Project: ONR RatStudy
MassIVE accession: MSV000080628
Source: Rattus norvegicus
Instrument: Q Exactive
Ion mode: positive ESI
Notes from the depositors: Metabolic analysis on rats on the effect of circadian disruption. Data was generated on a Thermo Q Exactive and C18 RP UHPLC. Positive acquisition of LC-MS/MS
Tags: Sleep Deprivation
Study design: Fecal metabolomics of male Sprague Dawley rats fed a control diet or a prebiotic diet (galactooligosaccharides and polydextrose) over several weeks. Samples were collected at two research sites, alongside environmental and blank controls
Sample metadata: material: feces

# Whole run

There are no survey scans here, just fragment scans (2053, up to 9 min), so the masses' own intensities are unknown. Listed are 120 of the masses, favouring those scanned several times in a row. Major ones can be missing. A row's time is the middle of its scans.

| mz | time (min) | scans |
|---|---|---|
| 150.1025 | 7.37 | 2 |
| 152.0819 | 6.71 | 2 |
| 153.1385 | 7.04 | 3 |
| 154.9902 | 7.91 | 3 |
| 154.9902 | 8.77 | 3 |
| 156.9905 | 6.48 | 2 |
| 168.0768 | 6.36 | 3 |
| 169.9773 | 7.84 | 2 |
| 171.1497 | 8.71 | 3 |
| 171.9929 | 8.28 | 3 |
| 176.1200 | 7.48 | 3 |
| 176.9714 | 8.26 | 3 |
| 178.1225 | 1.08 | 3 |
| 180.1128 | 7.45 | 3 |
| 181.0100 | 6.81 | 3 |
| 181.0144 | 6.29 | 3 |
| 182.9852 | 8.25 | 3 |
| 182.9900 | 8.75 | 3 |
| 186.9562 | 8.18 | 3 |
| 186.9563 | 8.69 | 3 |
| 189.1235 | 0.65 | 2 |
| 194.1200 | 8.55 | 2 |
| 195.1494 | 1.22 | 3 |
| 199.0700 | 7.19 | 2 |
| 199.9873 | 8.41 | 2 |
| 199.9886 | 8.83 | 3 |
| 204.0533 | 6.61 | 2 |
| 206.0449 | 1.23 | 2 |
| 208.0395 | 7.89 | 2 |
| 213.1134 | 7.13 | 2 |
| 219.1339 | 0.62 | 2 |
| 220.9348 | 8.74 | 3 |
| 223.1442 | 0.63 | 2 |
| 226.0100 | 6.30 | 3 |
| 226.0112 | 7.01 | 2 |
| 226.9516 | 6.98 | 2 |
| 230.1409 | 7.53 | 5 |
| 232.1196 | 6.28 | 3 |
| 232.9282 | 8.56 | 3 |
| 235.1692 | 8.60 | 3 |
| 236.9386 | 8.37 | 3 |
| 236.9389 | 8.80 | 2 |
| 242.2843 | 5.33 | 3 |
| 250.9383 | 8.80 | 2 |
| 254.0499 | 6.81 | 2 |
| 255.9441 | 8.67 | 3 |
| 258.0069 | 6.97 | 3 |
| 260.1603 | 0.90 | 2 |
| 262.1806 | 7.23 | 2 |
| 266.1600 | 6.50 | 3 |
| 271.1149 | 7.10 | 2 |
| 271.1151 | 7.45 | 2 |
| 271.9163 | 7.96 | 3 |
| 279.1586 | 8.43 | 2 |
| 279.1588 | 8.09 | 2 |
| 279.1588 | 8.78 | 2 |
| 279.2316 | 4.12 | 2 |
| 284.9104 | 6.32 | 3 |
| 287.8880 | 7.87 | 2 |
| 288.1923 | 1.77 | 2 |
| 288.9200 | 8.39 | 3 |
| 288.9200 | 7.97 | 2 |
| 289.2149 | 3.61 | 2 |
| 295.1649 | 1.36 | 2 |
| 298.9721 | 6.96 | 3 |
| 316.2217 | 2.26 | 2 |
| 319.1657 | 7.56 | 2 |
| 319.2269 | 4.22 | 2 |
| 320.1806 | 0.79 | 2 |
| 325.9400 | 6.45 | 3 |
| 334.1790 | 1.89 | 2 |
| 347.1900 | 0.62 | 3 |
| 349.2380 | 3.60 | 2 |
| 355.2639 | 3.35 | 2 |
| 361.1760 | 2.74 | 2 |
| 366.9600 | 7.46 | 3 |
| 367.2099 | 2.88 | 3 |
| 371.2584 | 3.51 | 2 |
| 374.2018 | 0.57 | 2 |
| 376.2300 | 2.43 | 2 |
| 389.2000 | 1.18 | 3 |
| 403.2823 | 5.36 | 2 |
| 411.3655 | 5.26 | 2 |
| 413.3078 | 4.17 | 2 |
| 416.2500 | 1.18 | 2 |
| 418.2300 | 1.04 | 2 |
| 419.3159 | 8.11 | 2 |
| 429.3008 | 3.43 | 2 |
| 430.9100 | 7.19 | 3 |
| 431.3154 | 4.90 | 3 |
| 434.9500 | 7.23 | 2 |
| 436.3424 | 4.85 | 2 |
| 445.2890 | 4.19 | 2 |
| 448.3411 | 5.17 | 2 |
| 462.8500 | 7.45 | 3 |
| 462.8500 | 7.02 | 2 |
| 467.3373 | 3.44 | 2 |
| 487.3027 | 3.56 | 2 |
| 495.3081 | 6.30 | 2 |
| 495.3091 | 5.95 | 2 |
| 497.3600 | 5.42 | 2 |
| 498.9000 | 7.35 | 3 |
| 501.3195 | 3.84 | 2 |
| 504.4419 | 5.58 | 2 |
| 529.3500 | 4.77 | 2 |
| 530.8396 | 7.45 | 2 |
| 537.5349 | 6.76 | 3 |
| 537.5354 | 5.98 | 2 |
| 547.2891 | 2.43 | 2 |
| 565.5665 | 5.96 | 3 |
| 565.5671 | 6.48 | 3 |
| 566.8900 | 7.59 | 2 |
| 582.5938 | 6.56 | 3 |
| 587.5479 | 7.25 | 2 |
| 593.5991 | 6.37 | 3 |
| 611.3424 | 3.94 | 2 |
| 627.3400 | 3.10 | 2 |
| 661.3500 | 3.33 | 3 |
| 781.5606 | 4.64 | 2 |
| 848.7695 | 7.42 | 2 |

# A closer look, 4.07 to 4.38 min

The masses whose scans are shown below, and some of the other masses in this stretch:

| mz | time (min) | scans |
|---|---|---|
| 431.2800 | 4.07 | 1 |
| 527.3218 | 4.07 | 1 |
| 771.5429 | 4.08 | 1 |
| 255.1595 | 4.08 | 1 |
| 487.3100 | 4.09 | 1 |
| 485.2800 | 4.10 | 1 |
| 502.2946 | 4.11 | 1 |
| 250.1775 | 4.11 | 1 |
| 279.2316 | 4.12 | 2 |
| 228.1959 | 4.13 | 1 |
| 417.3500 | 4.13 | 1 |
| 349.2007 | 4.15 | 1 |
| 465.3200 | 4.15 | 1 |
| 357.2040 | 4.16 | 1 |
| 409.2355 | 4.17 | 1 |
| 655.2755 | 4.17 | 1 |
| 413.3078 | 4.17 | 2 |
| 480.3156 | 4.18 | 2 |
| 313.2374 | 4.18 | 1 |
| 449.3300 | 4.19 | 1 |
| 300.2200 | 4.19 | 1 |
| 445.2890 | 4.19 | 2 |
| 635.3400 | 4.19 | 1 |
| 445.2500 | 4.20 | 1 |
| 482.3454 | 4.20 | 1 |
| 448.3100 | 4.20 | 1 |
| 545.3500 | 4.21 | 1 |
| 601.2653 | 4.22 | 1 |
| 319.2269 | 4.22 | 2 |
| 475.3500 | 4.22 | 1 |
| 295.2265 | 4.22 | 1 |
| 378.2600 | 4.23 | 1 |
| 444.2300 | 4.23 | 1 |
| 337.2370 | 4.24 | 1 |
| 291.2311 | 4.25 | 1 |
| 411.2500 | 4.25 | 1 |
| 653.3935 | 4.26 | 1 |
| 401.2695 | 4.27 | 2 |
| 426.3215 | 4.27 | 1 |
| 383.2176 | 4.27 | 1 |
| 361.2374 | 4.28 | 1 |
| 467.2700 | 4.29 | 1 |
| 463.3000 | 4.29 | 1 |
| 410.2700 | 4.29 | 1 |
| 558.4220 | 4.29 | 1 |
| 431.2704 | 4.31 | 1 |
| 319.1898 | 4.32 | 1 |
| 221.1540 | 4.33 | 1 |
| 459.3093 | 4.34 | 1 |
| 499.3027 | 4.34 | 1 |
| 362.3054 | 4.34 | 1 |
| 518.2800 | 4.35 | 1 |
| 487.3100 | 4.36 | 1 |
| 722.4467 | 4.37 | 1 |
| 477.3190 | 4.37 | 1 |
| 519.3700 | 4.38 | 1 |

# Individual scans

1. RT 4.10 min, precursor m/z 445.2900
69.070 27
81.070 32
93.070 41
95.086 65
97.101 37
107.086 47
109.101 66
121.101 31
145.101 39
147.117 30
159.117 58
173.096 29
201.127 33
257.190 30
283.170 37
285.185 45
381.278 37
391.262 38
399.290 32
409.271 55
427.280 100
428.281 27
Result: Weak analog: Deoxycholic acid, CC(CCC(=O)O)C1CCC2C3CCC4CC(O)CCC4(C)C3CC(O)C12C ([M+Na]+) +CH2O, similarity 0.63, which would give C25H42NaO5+. Candidate ion formulas, none certain: C22H41N2O7+, score 0.76; C25H42NaO5+, score 0.11. Top candidate: [M+H]+ of C22H40N2O7. If C22H41N2O7+: peaks explained: 427.280 C22H39N2O6+, 409.271 C22H37N2O5+, 285.185 C19H25O2+, 283.170 C19H23O2+, 201.127 C14H17O+, 173.096 C12H13O+, 159.117 C12H15+, 147.117 C11H15+, 145.101 C11H13+, 121.101 C9H13+, 109.101 C8H13+, 107.086 C8H11+, 97.101 C7H13+, 95.086 C7H11+, 93.070 C7H9+, 81.070 C6H9+, 69.070 C5H9+. Mass differences fit H2O to 427.280, 2 H2O to 409.271.

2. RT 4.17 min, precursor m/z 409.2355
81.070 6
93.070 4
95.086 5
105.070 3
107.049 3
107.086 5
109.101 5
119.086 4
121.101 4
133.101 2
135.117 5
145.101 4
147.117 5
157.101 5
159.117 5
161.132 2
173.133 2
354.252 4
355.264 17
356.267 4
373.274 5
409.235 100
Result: Best ion formula, uncertain: C24H34NaO4+.
Peaks:
- m/z 409.235 precursor
- m/z 173.133 C13H17+
- m/z 161.132 C12H17+
- m/z 159.117 C12H15+
- m/z 157.101 C12H13+
- m/z 147.117 C11H15+
- m/z 145.101 C11H13+
- m/z 135.117 C10H15+
- m/z 133.101 C10H13+
- m/z 121.101 C9H13+
- m/z 119.086 C9H11+
- m/z 109.101 C8H13+
- m/z 107.086 C8H11+
- m/z 107.049 C7H7O+
- m/z 105.070 C8H9+
- m/z 95.086 C7H11+
- m/z 93.070 C7H9+
- m/z 81.070 C6H9+

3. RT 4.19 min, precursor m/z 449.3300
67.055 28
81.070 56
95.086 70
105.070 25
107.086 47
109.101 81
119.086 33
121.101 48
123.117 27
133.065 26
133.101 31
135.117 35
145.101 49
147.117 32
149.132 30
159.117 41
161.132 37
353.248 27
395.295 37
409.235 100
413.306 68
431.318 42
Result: Mass differences fit H2O to 431.318. Low-mass fragments fit 161.132 C12H17+, 159.117 C12H15+, 149.132 C11H17+, 147.117 C11H15+, 145.101 C11H13+, 135.117 C10H15+, 133.101 C10H13+, 123.117 C9H15+, 121.101 C9H13+, 119.086 C9H11+, 109.101 C8H13+, 107.086 C8H11+, 105.070 C8H9+, 95.086 C7H11+, 81.070 C6H9+, 67.055 C5H7+.

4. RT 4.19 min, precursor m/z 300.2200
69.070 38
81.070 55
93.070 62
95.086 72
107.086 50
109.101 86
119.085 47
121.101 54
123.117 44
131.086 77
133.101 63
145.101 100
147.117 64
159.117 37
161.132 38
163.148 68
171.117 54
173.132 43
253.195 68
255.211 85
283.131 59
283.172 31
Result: Low-mass fragments fit 163.148 C12H19+, 123.117 C9H15+, 121.101 C9H13+, 109.101 C8H13+, 107.086 C8H11+, 95.086 C7H11+, 93.070 C7H9+, 81.070 C6H9+, 69.070 C5H9+.

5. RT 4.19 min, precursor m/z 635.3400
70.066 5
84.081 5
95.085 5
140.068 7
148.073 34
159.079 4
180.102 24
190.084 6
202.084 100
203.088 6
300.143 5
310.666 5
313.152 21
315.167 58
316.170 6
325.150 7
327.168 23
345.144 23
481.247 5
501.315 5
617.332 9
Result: Best ion formula, uncertain: C33H48N4NaO7+.
Peaks:
- m/z 617.332 C33H46N4NaO6+ (H2O lost)
- m/z 202.084 C10H13NNaO2+
- m/z 190.084 C9H13NNaO2+
- m/z 180.102 C10H14NO2+
- m/z 148.073 C7H11NNaO+
- m/z 140.068 C5H11NNaO2+
- m/z 95.085 C7H11+
- m/z 84.081 C5H10N+
- m/z 70.066 C4H8N+

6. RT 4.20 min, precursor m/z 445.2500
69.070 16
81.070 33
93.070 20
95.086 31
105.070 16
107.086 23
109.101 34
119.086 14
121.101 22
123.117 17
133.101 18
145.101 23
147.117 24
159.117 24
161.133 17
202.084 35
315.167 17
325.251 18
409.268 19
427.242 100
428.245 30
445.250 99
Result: Low-mass fragments fit 161.133 C12H17+, 159.117 C12H15+, 147.117 C11H15+, 145.101 C11H13+, 133.101 C10H13+, 123.117 C9H15+, 121.101 C9H13+, 119.086 C9H11+, 109.101 C8H13+, 107.086 C8H11+, 105.070 C8H9+, 95.086 C7H11+, 93.070 C7H9+, 81.070 C6H9+, 69.070 C5H9+.

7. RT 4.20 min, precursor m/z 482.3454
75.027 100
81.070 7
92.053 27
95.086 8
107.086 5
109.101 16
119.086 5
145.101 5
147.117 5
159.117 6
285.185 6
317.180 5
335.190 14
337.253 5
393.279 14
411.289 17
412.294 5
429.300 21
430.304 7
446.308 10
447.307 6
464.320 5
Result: Best ion formula, uncertain: C27H48NO6+. Much of the strong signal is not assigned to this ion.

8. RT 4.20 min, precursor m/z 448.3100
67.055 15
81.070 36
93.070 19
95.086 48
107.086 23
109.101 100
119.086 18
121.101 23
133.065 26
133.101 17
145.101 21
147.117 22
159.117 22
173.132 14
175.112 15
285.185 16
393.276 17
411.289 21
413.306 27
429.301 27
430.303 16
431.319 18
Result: Low-mass fragments fit 173.132 C13H17+, 159.117 C12H15+, 147.117 C11H15+, 145.101 C11H13+, 133.101 C10H13+, 121.101 C9H13+, 119.086 C9H11+, 109.101 C8H13+, 107.086 C8H11+, 95.086 C7H11+, 93.070 C7H9+, 81.070 C6H9+, 67.055 C5H7+.

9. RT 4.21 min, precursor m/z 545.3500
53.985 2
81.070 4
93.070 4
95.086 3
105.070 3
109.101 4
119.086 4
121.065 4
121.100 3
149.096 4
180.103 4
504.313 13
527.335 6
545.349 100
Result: Best ion formula, uncertain: C32H49O7+. A better scan would help confirm this.
Peaks:
- m/z 545.349 precursor
- m/z 527.335 C32H47O6+ (H2O lost)
- m/z 149.096 C10H13O+
- m/z 121.100 C9H13+
- m/z 121.065 C8H9O+
- m/z 119.086 C9H11+
- m/z 109.101 C8H13+
- m/z 105.070 C8H9+
- m/z 95.086 C7H11+
- m/z 93.070 C7H9+
- m/z 81.070 C6H9+

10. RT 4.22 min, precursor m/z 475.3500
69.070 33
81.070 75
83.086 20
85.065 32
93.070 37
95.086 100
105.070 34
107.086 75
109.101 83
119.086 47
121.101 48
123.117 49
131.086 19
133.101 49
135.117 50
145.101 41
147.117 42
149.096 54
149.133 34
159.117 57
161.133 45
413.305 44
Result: Candidate ion formulas, none certain: C23H47N4O6+, score 0.13; C28H47N2O4+, score 0.11. Low-mass fragments fit 161.133 C12H17+, 159.117 C12H15+, 149.133 C11H17+, 147.117 C11H15+, 145.101 C11H13+, 135.117 C10H15+, 133.101 C10H13+, 131.086 C10H11+, 123.117 C9H15+, 121.101 C9H13+, 119.086 C9H11+, 109.101 C8H13+, 107.086 C8H11+, 105.070 C8H9+, 95.086 C7H11+, 93.070 C7H9+, 83.086 C6H11+, 81.070 C6H9+, 69.070 C5H9+.

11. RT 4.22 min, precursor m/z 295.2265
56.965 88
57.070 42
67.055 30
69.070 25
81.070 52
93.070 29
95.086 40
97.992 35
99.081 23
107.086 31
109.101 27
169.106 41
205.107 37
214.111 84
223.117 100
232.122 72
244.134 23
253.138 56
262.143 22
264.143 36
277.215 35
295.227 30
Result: Ion C18H31O3+, likely [M+H]+ of C18H30O3; structure open. Much of the strong signal is not assigned to this ion.

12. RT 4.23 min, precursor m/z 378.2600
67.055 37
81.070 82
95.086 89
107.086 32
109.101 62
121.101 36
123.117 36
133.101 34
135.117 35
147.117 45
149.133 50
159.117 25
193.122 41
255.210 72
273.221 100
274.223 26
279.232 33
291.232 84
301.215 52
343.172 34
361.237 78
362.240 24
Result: Low-mass fragments fit 159.117 C12H15+, 149.133 C11H17+, 147.117 C11H15+, 135.117 C10H15+, 133.101 C10H13+, 123.117 C9H15+, 121.101 C9H13+, 109.101 C8H13+, 107.086 C8H11+, 95.086 C7H11+, 81.070 C6H9+, 67.055 C5H7+.

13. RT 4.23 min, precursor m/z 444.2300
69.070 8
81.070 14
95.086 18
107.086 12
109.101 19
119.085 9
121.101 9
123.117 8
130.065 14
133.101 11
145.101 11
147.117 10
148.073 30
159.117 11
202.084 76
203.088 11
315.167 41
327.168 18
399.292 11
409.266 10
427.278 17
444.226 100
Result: Low-mass fragments fit 159.117 C12H15+, 147.117 C11H15+, 145.101 C11H13+, 133.101 C10H13+, 130.065 C9H8N+, 123.117 C9H15+, 121.101 C9H13+, 119.085 C9H11+, 109.101 C8H13+, 107.086 C8H11+, 95.086 C7H11+, 81.070 C6H9+, 69.070 C5H9+. Often a marker: 130.065 (indole methylene); isomers are possible.

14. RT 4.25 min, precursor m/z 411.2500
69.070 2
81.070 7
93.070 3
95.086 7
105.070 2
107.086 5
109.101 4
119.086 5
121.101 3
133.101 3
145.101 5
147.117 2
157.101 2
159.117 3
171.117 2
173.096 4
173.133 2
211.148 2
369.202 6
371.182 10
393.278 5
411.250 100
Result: Ion C24H36NaO4+, likely [M+Na]+ of C24H36O4; structure open.
Peaks:
- m/z 411.250 precursor
- m/z 369.202 C21H30NaO4+ (C3H6 lost)
- m/z 211.148 C16H19+
- m/z 173.133 C13H17+
- m/z 173.096 C12H13O+
- m/z 171.117 C13H15+
- m/z 159.117 C12H15+
- m/z 157.101 C12H13+
- m/z 147.117 C11H15+
- m/z 145.101 C11H13+
- m/z 133.101 C10H13+
- m/z 121.101 C9H13+
- m/z 119.086 C9H11+
- m/z 109.101 C8H13+
- m/z 107.086 C8H11+
- m/z 105.070 C8H9+
- m/z 95.086 C7H11+
- m/z 93.070 C7H9+
- m/z 81.070 C6H9+
- m/z 69.070 C5H9+

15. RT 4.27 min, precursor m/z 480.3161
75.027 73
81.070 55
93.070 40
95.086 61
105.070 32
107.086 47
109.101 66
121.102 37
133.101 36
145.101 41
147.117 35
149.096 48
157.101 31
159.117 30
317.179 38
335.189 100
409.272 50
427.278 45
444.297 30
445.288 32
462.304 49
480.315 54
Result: Ion C27H46NO4S+, likely [M+H]+ of C27H45NO4S; structure open. Likely class: Steroids and steroid derivatives. A better scan would help confirm this.
Peaks:
- m/z 480.315 precursor
- m/z 462.304 C27H44NO3S+ (H2O lost)
- m/z 317.179 C16H29O4S+ (C11H17N lost)
- m/z 159.117 C12H15+
- m/z 157.101 C12H13+
- m/z 149.096 C10H13O+
- m/z 147.117 C11H15+
- m/z 145.101 C11H13+
- m/z 133.101 C10H13+
- m/z 121.102 C9H13+
- m/z 109.101 C8H13+
- m/z 107.086 C8H11+
- m/z 105.070 C8H9+
- m/z 95.086 C7H11+
- m/z 93.070 C7H9+
- m/z 81.070 C6H9+
- m/z 75.027 C3H7S+
Possible structures for C27H45NO4S [M+H]+ (probability):
- CSCCNC(=O)C=CC(C)C1CCC2C3C(O)C(O)C4CC(O)CCC4(C)C3CCC12C (in silico): 0.10
- CSCCNC(=O)CC=C(C)C1CCC2C3C(O)CC4CC(O)CCC4(C)C3CC(O)C12C (in silico): 0.04
- something else: 0.86

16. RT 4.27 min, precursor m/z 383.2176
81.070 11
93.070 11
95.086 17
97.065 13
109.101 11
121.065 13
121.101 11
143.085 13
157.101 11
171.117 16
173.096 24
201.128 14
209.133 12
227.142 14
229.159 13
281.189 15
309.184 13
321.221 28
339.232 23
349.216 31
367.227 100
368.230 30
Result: Best ion formula, uncertain: C22H32NaO4+. Another ion of the same compound would help confirm this.
Peaks:
- m/z 229.159 C16H21O+ (C6H11NaO3 lost)
- m/z 227.142 C16H19O+ (C6H13NaO3 lost)
- m/z 209.133 C16H17+
- m/z 201.128 C14H17O+ (C8H15NaO3 lost)
- m/z 173.096 C12H13O+
- m/z 171.117 C13H15+
- m/z 157.101 C12H13+
- m/z 143.085 C11H11+
- m/z 121.101 C9H13+
- m/z 121.065 C8H9O+
- m/z 109.101 C8H13+
- m/z 97.065 C6H9O+
- m/z 95.086 C7H11+
- m/z 93.070 C7H9+
- m/z 81.070 C6H9+

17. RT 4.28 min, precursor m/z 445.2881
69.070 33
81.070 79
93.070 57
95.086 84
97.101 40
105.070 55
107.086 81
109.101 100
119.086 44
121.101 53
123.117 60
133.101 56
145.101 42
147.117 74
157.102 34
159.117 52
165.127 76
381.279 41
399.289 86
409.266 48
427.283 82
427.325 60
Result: Mass differences fit 2 H2O to 409.266. Low-mass fragments fit 159.117 C12H15+, 157.102 C12H13+, 147.117 C11H15+, 145.101 C11H13+, 133.101 C10H13+, 123.117 C9H15+, 121.101 C9H13+, 119.086 C9H11+, 109.101 C8H13+, 107.086 C8H11+, 105.070 C8H9+, 97.101 C7H13+, 95.086 C7H11+, 93.070 C7H9+, 81.070 C6H9+, 69.070 C5H9+.

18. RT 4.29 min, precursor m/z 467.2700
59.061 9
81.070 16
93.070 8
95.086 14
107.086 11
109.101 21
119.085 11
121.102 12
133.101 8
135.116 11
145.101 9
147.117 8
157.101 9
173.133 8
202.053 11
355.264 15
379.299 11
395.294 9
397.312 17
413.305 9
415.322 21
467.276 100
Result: Low-mass fragments fit 173.133 C13H17+, 157.101 C12H13+, 147.117 C11H15+, 145.101 C11H13+, 135.116 C10H15+, 133.101 C10H13+, 121.102 C9H13+, 119.085 C9H11+, 109.101 C8H13+, 107.086 C8H11+, 95.086 C7H11+, 93.070 C7H9+, 81.070 C6H9+, 59.061 C2H7N2+.

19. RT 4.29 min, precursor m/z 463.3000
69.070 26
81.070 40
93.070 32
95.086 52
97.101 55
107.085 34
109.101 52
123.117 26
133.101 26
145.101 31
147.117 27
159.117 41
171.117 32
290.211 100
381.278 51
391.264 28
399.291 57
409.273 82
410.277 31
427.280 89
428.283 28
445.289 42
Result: Mass differences fit H2O to 445.289, 2 H2O to 427.280. Low-mass fragments fit 171.117 C13H15+, 159.117 C12H15+, 147.117 C11H15+, 145.101 C11H13+, 133.101 C10H13+, 123.117 C9H15+, 109.101 C8H13+, 107.085 C8H11+, 97.101 C7H13+, 95.086 C7H11+, 93.070 C7H9+, 81.070 C6H9+, 69.070 C5H9+.

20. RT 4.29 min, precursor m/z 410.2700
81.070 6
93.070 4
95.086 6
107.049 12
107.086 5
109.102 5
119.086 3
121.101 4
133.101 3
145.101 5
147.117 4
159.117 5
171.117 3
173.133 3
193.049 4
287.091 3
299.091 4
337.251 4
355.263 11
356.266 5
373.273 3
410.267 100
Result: Candidate ion formulas, none certain: C26H36NO3+, score 0.35. Low-mass fragments fit 173.133 C13H17+, 171.117 C13H15+, 159.117 C12H15+, 147.117 C11H15+, 145.101 C11H13+, 133.101 C10H13+, 121.101 C9H13+, 119.086 C9H11+, 109.102 C8H13+, 107.086 C8H11+, 95.086 C7H11+, 93.070 C7H9+, 81.070 C6H9+.

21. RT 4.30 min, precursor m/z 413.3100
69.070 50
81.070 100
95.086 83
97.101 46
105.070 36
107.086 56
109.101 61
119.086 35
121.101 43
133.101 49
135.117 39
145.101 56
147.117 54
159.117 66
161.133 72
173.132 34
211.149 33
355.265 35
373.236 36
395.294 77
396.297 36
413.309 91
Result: Low-mass fragments fit 173.132 C13H17+, 161.133 C12H17+, 159.117 C12H15+, 147.117 C11H15+, 145.101 C11H13+, 135.117 C10H15+, 133.101 C10H13+, 121.101 C9H13+, 119.086 C9H11+, 109.101 C8H13+, 107.086 C8H11+, 105.070 C8H9+, 97.101 C7H13+, 95.086 C7H11+, 81.070 C6H9+, 69.070 C5H9+.

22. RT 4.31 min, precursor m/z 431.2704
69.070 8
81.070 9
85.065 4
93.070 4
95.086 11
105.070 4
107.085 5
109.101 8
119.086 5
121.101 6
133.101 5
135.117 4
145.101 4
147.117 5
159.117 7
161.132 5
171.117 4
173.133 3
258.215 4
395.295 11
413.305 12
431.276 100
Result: Mass differences fit HCl to 395.295. Low-mass fragments fit 173.133 C13H17+, 171.117 C13H15+, 161.132 C12H17+, 159.117 C12H15+, 147.117 C11H15+, 145.101 C11H13+, 135.117 C10H15+, 133.101 C10H13+, 121.101 C9H13+, 119.086 C9H11+, 109.101 C8H13+, 107.085 C8H11+, 105.070 C8H9+, 95.086 C7H11+, 93.070 C7H9+, 81.070 C6H9+, 69.070 C5H9+.

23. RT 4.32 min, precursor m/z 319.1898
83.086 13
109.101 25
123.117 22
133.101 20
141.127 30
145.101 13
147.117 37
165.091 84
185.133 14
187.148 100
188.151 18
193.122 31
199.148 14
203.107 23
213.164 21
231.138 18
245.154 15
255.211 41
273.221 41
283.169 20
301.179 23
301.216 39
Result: Composition C19H27O4+; not identified further. A better scan would help confirm this.
Peaks:
- m/z 301.179 C19H25O3+ (H2O lost)
- m/z 283.169 C19H23O2+ (2 H2O lost)
- m/z 245.154 C16H21O2+ (C3H6O2 lost)
- m/z 231.138 C15H19O2+ (C4H8O2 lost)
- m/z 213.164 C16H21+ (C3H6O4 lost)
- m/z 203.107 C13H15O2+ (C6H12O2 lost)
- m/z 199.148 C15H19+ (C4H8O4 lost)
- m/z 193.122 C12H17O2+ (C7H10O2 lost)
- m/z 187.148 C14H19+ (C5H8O4 lost)
- m/z 185.133 C14H17+ (C5H10O4 lost)
- m/z 165.091 C10H13O2+ (C9H14O2 lost)
- m/z 147.117 C11H15+ (C8H12O4 lost)
- m/z 145.101 C11H13+ (C8H14O4 lost)
- m/z 141.127 C9H17O+ (C10H10O3 lost)
- m/z 133.101 C10H13+ (C9H14O4 lost)
- m/z 123.117 C9H15+ (C10H12O4 lost)
- m/z 109.101 C8H13+
- m/z 83.086 C6H11+

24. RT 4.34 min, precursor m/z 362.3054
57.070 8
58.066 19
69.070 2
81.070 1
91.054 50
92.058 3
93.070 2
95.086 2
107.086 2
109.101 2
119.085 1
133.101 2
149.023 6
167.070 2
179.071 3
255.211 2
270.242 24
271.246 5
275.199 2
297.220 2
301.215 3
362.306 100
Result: Likely C[N+](C)(CCCCCCCCCCCCCC(=O)O)Cc1ccccc1 or a close isomer (C23H40NO2, [M]+). Likely class: Benzene and substituted derivatives.
Peaks:
- m/z 362.306 precursor
- m/z 270.242 C16H32NO2+ (C7H8 lost)
- m/z 107.086 C8H11+
- m/z 95.086 C7H11+
- m/z 91.054 C7H7+
- m/z 58.066 C3H8N+
- m/z 57.070 C4H9+

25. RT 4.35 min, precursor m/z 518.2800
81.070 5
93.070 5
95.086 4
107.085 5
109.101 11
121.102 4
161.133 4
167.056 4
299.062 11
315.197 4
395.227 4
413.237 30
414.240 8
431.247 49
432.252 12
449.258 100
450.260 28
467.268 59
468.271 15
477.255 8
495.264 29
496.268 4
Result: Best ion formula, uncertain: C21H44NO13+. The call may need more than this one scan.

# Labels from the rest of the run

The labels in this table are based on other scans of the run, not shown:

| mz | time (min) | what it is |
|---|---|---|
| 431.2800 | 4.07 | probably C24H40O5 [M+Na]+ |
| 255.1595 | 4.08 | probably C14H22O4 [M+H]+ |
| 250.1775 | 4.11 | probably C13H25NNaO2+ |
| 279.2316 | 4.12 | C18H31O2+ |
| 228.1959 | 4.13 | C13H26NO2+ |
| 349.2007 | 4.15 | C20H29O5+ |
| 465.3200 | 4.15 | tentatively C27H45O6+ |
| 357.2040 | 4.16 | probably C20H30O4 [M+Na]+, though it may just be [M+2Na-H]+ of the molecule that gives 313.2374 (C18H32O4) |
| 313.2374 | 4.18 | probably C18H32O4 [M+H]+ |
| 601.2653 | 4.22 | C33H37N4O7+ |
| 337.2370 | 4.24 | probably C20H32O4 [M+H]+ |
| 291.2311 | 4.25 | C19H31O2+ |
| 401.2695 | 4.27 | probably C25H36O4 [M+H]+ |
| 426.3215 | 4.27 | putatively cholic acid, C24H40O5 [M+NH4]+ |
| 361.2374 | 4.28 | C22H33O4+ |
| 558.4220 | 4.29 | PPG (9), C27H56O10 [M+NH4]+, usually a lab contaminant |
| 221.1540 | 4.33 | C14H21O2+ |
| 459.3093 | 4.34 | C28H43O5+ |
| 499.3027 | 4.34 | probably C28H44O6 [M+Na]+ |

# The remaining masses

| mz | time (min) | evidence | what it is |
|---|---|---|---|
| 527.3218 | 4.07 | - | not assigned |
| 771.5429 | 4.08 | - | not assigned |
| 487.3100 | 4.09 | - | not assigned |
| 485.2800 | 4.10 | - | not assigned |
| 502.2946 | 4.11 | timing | probably [M+Na]+ of the molecule that gives 480.3156 (C27H45NO4S) |
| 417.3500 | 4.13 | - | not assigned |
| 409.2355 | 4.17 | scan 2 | tentatively C24H34NaO4+ |
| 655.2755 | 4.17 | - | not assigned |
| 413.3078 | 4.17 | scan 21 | not assigned |
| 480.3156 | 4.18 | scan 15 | probably C27H45NO4S [M+H]+ |
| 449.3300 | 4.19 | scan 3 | not assigned |
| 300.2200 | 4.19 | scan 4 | not assigned |
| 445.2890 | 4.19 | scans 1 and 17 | not assigned |
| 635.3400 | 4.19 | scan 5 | tentatively C33H48N4NaO7+ |
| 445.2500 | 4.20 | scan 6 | not assigned |
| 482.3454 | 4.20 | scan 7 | tentatively C27H48NO6+ (the spectrum may be mixed) |
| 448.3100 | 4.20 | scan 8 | not assigned |
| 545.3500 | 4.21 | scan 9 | tentatively C32H49O7+ |
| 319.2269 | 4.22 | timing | probably [M+H-H2O]+ of the molecule that gives 337.2370 (C20H32O4) |
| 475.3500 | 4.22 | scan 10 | not assigned |
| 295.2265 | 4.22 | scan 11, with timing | probably [M+H-H2O]+ of the molecule that gives 313.2374 (C18H32O4) |
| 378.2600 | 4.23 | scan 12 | not assigned |
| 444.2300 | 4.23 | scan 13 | not assigned |
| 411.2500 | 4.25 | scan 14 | probably C24H36O4 [M+Na]+ |
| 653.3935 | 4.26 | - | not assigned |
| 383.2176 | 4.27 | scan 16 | tentatively C22H32NaO4+ |
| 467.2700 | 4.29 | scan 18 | not assigned |
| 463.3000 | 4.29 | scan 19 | not assigned |
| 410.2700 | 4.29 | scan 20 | not assigned |
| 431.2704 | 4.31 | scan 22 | not assigned |
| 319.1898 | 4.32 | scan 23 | probably C19H27O4+ |
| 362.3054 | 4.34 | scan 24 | likely C[N+](C)(CCCCCCCCCCCCCC(=O)O)Cc1ccccc1 or an isomer, C23H40NO2 [M]+ |
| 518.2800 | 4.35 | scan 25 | tentatively C21H44NO13+ |
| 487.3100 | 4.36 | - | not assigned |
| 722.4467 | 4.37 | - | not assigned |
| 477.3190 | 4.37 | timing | probably [M+H]+ of the molecule that gives 499.3027 (C28H44O6) |
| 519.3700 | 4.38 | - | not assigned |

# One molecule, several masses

- At 4.18 min, 2 masses probably come from one molecule, C27H45NO4S: 480.3156 [M+H]+ and 502.2946 [M+Na]+.
- At 4.18 min, 2 masses probably come from one molecule, C18H32O4: 313.2374 [M+H]+ and 295.2265 [M+H-H2O]+.
- At 4.24 min, 2 masses probably come from one molecule, C20H32O4: 337.2370 [M+H]+ and 319.2269 [M+H-H2O]+.
- At 4.34 min, 2 masses probably come from one molecule, C28H44O6: 499.3027 [M+Na]+ and 477.3190 [M+H]+.